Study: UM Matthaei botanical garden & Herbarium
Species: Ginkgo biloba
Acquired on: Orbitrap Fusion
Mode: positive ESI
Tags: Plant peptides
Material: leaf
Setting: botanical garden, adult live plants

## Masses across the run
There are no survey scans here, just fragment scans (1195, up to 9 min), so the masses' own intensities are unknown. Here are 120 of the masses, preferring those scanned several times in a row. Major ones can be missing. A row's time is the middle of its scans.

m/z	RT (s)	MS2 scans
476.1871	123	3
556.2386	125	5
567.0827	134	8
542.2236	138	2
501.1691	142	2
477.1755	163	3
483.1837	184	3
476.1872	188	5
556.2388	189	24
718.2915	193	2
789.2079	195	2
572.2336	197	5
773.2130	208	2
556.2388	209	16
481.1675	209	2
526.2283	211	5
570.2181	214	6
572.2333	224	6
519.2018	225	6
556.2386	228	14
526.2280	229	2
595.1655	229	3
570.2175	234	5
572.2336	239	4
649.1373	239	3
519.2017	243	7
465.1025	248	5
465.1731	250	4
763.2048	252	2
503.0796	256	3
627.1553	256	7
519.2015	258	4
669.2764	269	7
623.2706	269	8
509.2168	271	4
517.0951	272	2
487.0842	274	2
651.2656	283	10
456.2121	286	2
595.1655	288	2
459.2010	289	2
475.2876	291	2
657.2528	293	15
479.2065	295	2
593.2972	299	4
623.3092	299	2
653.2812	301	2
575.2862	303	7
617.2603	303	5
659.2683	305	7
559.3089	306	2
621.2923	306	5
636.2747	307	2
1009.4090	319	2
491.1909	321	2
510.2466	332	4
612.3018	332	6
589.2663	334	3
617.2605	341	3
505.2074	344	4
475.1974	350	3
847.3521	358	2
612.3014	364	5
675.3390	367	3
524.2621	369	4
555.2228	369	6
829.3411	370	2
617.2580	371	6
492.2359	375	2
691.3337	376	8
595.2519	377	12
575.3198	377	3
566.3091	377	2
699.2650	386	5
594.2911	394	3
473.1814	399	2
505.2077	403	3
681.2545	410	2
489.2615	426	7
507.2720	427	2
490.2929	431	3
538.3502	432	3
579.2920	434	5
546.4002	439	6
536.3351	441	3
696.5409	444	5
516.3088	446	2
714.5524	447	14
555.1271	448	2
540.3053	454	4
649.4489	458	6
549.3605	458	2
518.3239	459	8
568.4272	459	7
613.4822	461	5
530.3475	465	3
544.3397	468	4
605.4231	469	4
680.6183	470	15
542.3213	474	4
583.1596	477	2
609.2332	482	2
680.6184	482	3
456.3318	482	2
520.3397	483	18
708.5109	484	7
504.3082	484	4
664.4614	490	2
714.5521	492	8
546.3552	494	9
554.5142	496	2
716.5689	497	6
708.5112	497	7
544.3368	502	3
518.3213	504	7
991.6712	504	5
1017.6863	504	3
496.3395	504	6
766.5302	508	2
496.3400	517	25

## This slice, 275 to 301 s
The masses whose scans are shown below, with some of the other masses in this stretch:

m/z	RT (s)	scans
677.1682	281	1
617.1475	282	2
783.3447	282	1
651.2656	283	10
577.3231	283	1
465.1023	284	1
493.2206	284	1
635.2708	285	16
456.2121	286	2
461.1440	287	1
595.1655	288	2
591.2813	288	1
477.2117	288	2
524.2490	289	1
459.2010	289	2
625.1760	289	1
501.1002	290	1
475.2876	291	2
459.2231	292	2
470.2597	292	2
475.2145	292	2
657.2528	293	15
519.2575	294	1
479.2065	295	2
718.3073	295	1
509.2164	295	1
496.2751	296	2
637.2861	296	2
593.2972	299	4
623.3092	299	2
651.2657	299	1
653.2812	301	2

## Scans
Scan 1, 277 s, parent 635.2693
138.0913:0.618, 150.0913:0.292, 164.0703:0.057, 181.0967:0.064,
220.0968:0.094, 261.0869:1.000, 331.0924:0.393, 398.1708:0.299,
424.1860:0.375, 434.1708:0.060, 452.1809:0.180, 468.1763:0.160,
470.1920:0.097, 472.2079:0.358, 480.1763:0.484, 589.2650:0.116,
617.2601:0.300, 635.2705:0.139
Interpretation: Assigned product ions: 480.1763 C25H26N3O7+, 331.0924 C16H15N2O6+, 261.0869 C13H13N2O4+, 138.0913 C8H12NO+. Likely formula C33H38N4O9 ([M+H]+, ion C33H39N4O9+). (p = 0.91) Class: Tetrapyrroles and derivatives.

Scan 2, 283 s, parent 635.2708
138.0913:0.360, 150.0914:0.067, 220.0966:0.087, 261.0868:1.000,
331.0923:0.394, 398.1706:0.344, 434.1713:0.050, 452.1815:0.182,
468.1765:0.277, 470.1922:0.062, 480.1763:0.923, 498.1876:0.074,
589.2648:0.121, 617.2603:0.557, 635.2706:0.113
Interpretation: Losses from the precursor: H2O to 617.2603. Assigned product ions: 617.2603 C33H37N4O8+, 480.1763 C25H26N3O7+, 331.0923 C16H15N2O6+, 261.0868 C13H13N2O4+. Likely formula C33H38N4O9 ([M+H]+, ion C33H39N4O9+). (p = 0.86)

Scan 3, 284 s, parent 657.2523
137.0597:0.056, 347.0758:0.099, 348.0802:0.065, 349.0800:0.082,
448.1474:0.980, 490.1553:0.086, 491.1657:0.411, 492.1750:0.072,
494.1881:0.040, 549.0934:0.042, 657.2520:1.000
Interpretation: Likely formula C33H38N4O9 ([M+Na]+, ion C33H38N4NaO9+). Another ion of the same compound would help confirm this. (p = 0.86)

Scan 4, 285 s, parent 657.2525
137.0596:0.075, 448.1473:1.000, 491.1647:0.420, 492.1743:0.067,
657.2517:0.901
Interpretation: Likely formula C33H38N4O9 ([M+Na]+, ion C33H38N4NaO9+). (p = 0.86) Class: Tetrapyrroles and derivatives. Another ion of the same compound would help confirm this.

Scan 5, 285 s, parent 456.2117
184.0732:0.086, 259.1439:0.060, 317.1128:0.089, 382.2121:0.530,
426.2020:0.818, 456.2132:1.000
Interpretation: Losses from the precursor: CH2O to 426.2020, C2H2O3 to 382.2121. Ion formula probably C24H30N3O6+. This scan alone may not settle the call. (p = 0.77)

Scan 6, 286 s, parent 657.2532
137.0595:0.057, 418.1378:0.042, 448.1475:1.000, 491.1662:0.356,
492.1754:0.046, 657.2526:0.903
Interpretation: Likely formula C33H38N4O9 ([M+Na]+, ion C33H38N4NaO9+). (p = 0.86) Class: Tetrapyrroles and derivatives. Another ion of the same compound would help confirm this.

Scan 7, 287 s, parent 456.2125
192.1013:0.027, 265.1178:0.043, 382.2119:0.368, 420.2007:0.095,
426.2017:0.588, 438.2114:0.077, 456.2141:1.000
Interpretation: Losses from the precursor: CH2O to 426.2017, C2H2O3 to 382.2119. Composition C24H30N3O6+; not identified further. This scan alone may not settle the call. (p = 0.93)

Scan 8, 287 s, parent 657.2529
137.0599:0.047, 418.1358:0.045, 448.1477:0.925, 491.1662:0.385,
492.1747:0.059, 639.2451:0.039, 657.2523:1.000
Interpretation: Ion formula probably C32H42NaO13+. This scan alone may not settle the call.

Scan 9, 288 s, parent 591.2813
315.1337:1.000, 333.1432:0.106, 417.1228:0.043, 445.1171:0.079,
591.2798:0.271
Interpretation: Likely formula C32H38N4O7 ([M+H]+, ion C32H39N4O7+). This scan alone may not settle the call. (p = 0.86)

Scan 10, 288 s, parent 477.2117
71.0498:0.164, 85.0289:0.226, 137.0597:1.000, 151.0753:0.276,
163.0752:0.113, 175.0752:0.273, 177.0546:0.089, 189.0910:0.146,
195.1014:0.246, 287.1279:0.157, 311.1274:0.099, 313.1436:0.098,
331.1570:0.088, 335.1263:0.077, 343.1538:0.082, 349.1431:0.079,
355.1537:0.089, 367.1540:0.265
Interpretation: Fragment formulas: 151.0753 C9H11O2+, 137.0597 C8H9O2+. Likely formula C25H32O9 ([M+H]+, ion C25H33O9+). (p = 0.85)

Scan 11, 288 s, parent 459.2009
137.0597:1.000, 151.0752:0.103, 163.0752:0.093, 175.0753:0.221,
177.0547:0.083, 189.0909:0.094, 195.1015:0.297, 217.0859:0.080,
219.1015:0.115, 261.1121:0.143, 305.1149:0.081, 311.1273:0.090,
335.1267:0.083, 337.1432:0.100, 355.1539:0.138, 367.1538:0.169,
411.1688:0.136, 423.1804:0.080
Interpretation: Appears at about the same time as scan 10, and the two masses fit one molecule, C25H32O9, as [M+H]+ there and [M+H-H2O]+ here. The ion is then C25H31O8+.

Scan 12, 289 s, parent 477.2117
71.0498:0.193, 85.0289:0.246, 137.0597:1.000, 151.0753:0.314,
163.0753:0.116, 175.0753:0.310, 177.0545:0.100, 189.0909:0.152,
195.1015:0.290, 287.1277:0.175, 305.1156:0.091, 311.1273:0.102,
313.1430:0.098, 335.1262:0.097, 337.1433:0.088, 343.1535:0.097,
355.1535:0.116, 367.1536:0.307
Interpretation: Peaks explained: 151.0753 C9H11O2+, 137.0597 C8H9O2+. Likely formula C25H32O9 ([M+H]+, ion C25H33O9+). (p = 0.85)

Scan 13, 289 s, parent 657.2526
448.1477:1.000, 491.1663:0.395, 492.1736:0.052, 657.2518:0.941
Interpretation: Ion formula probably C32H42NaO13+. This scan alone may not settle the call.

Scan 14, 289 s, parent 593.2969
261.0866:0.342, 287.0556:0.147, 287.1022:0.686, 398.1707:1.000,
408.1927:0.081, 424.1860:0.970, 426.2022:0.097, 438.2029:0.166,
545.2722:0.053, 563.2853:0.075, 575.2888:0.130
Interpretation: Fragments: 438.2029 C24H28N3O5+, 398.1707 C21H24N3O5+, 287.1022 C15H15N2O4+, 261.0866 C13H13N2O4+. Ion formula probably C32H41N4O7+. (p = 0.50)

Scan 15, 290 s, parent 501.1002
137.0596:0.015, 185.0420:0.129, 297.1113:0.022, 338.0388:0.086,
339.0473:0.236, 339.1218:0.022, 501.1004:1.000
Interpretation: Losses from the precursor: C6H10O5 to 339.0473. Peaks explained: 339.0473 C16H12NaO7+, 185.0420 C6H10NaO5+, 137.0596 C8H9O2+. [M+Na]+ of C22H22O12; a weak lead is Isorhamnetin-3-O-glucoside, COc1cc(-c2oc3cc(O)cc(O)c3c(=O)c2OC2OC(CO)C(O)C(O)C2O)ccc1O or something close to it. (p = 0.64)

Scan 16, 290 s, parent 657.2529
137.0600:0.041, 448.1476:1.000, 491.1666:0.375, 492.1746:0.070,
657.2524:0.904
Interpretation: Ion formula probably C32H42NaO13+. This scan alone may not settle the call.

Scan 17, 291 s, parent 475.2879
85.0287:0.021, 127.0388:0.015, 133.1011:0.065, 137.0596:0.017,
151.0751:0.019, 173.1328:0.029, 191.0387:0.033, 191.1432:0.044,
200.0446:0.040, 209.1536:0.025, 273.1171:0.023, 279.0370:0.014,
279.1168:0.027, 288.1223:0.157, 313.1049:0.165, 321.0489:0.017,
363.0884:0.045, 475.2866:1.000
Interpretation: Fragments with one fitting formula: 173.1328 C13H17+, 133.1011 C10H13+, 127.0388 C6H7O3+, 85.0287 C4H5O2+.

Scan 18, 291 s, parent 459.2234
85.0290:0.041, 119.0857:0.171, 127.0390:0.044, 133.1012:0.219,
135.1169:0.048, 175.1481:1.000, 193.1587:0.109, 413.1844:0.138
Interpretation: Likely formula C22H34O10 ([M+H]+, ion C22H35O10+). (p = 0.81)

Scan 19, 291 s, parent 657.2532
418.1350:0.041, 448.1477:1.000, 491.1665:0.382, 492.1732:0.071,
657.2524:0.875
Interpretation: Ion formula probably C32H42NaO13+. This scan alone may not settle the call.

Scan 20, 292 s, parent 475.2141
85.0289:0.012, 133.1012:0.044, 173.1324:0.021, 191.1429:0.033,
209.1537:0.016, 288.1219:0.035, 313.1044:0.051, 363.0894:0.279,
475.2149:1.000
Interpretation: Fragment formulas: 363.0894 C12H20NaO11+, 133.1012 C10H13+. Ion formula probably C20H36NaO11+. (p = 0.64).
Chance of each structure for C20H36O11 [M+Na]+:
- C=CC(CCCCC)OC1OC(COC2OC(CO)C(O)C(O)C2O)C(O)C(O)C1O: 21%
- not listed: 79%

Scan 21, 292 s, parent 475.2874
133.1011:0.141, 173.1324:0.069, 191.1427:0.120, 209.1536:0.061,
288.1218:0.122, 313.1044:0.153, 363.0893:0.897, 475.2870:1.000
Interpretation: Fragments with one fitting formula: 173.1324 C13H17+, 133.1011 C10H13+.

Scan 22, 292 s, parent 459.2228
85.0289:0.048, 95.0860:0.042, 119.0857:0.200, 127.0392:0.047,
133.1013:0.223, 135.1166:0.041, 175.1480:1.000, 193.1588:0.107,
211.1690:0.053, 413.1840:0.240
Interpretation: Peaks explained: 193.1588 C13H21O+, 175.1480 C13H19+, 133.1013 C10H13+, 119.0857 C9H11+. Likely formula C22H34O10 ([M+H]+, ion C22H35O10+). (p = 0.80)

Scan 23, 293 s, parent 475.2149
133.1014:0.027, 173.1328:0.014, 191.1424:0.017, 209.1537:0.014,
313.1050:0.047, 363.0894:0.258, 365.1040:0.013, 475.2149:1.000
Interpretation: Ion formula probably C20H36NaO11+. (p = 0.64).
Chance of each structure for C20H36O11 [M+Na]+:
- C=CC(CCCCC)OC1OC(COC2OC(CO)C(O)C(O)C2O)C(O)C(O)C1O: 21%
- not listed: 79%

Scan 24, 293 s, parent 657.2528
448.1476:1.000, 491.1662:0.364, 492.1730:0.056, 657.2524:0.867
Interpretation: Ion formula probably C32H42NaO13+. This scan alone may not settle the call.

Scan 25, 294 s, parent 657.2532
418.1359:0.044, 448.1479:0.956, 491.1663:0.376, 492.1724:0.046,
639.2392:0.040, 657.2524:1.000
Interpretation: Ion formula probably C32H42NaO13+. This scan alone may not settle the call.

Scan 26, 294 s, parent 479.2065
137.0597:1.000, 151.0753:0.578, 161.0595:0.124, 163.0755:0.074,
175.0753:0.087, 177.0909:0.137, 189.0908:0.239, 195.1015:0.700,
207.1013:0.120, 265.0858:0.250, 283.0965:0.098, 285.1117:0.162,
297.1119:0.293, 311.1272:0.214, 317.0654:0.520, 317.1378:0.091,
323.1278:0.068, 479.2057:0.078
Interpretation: Fragments: 317.0654 C16H13O7+, 297.1119 C18H17O4+, 265.0858 C17H13O3+, 195.1015 C11H15O3+, 151.0753 C9H11O2+, 137.0597 C8H9O2+. Ion formula probably C28H31O7+. (p = 0.81)

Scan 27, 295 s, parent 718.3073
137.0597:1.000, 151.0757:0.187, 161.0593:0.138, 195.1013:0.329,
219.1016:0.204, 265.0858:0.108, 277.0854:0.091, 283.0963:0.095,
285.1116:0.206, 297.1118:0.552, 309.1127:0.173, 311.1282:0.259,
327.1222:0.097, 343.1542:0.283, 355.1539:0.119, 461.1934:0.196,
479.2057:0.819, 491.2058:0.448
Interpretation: Assigned product ions: 479.2057 C28H31O7+, 297.1118 C18H17O4+, 137.0597 C8H9O2+. Likely formula C36H44O14 ([M+NH4]+, ion C36H48NO14+). (p = 0.97)

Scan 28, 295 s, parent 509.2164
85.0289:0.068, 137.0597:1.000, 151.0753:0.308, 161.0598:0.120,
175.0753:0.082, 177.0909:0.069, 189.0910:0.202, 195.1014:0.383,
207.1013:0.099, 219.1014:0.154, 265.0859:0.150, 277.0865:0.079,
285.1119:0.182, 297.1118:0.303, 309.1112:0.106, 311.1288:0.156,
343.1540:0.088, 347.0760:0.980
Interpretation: Fragments: 347.0760 C17H15O8+, 195.1014 C11H15O3+, 151.0753 C9H11O2+, 137.0597 C8H9O2+. Likely formula C29H32O8 ([M+H]+, ion C29H33O8+). (p = 0.81)

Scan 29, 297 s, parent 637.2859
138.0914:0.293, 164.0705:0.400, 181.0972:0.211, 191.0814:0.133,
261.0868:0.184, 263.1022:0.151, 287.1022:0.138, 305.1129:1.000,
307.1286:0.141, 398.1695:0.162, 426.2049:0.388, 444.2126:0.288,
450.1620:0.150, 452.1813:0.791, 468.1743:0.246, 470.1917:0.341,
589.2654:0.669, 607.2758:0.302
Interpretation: Losses from the precursor: CH2O to 607.2758. Fragments with one fitting formula: 138.0914 C8H12NO+.

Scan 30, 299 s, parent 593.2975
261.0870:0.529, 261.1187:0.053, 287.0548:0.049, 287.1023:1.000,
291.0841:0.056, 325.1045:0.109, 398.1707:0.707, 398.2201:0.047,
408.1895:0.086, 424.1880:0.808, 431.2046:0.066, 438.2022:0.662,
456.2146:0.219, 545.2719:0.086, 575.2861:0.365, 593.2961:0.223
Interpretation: Fragment formulas: 424.1880 C23H26N3O5+, 398.1707 C21H24N3O5+, 287.1023 C15H15N2O4+. Ion formula probably C32H41N4O7+. (p = 0.50)

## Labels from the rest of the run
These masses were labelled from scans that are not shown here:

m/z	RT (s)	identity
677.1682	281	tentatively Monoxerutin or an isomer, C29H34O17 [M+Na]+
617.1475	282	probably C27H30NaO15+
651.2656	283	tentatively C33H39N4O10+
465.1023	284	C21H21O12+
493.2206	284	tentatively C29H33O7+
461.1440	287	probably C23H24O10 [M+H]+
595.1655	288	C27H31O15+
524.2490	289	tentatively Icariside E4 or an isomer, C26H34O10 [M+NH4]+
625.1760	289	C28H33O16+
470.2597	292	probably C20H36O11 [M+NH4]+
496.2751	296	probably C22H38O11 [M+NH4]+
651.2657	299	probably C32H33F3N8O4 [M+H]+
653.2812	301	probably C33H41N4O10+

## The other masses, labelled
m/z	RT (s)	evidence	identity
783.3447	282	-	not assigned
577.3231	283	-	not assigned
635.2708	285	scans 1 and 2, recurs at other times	probably C33H38N4O9 [M+H]+ (perhaps background, or a peak's tail)
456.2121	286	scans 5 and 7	tentatively C24H30N3O6+
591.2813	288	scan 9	probably C32H38N4O7 [M+H]+
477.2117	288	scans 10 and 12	probably C25H32O9 [M+H]+
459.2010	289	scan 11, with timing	probably [M+H-H2O]+ of the molecule that gives 477.2117 (C25H32O9)
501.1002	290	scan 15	tentatively Isorhamnetin-3-O-glucoside or an isomer, C22H22O12 [M+Na]+
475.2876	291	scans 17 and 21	not assigned
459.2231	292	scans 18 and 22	probably C22H34O10 [M+H]+
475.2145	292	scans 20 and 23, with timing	probably [M+Na]+ of the molecule that gives 470.2597 (C20H36O11)
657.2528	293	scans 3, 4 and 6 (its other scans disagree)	probably C33H38N4O9 [M+Na]+
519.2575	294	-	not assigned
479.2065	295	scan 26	tentatively C28H31O7+
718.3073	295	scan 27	probably C36H44O14 [M+NH4]+
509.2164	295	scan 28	probably C29H32O8 [M+H]+
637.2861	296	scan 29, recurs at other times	not assigned (perhaps background, or a peak's tail)
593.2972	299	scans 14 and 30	tentatively C32H41N4O7+
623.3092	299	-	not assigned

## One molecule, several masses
- At 288 s, 2 masses probably come from one molecule, C25H32O9: 477.2117 [M+H]+ and 459.2010 [M+H-H2O]+.
- At 292 s, 2 masses probably come from one molecule, C20H36O11: 470.2597 [M+NH4]+ and 475.2145 [M+Na]+.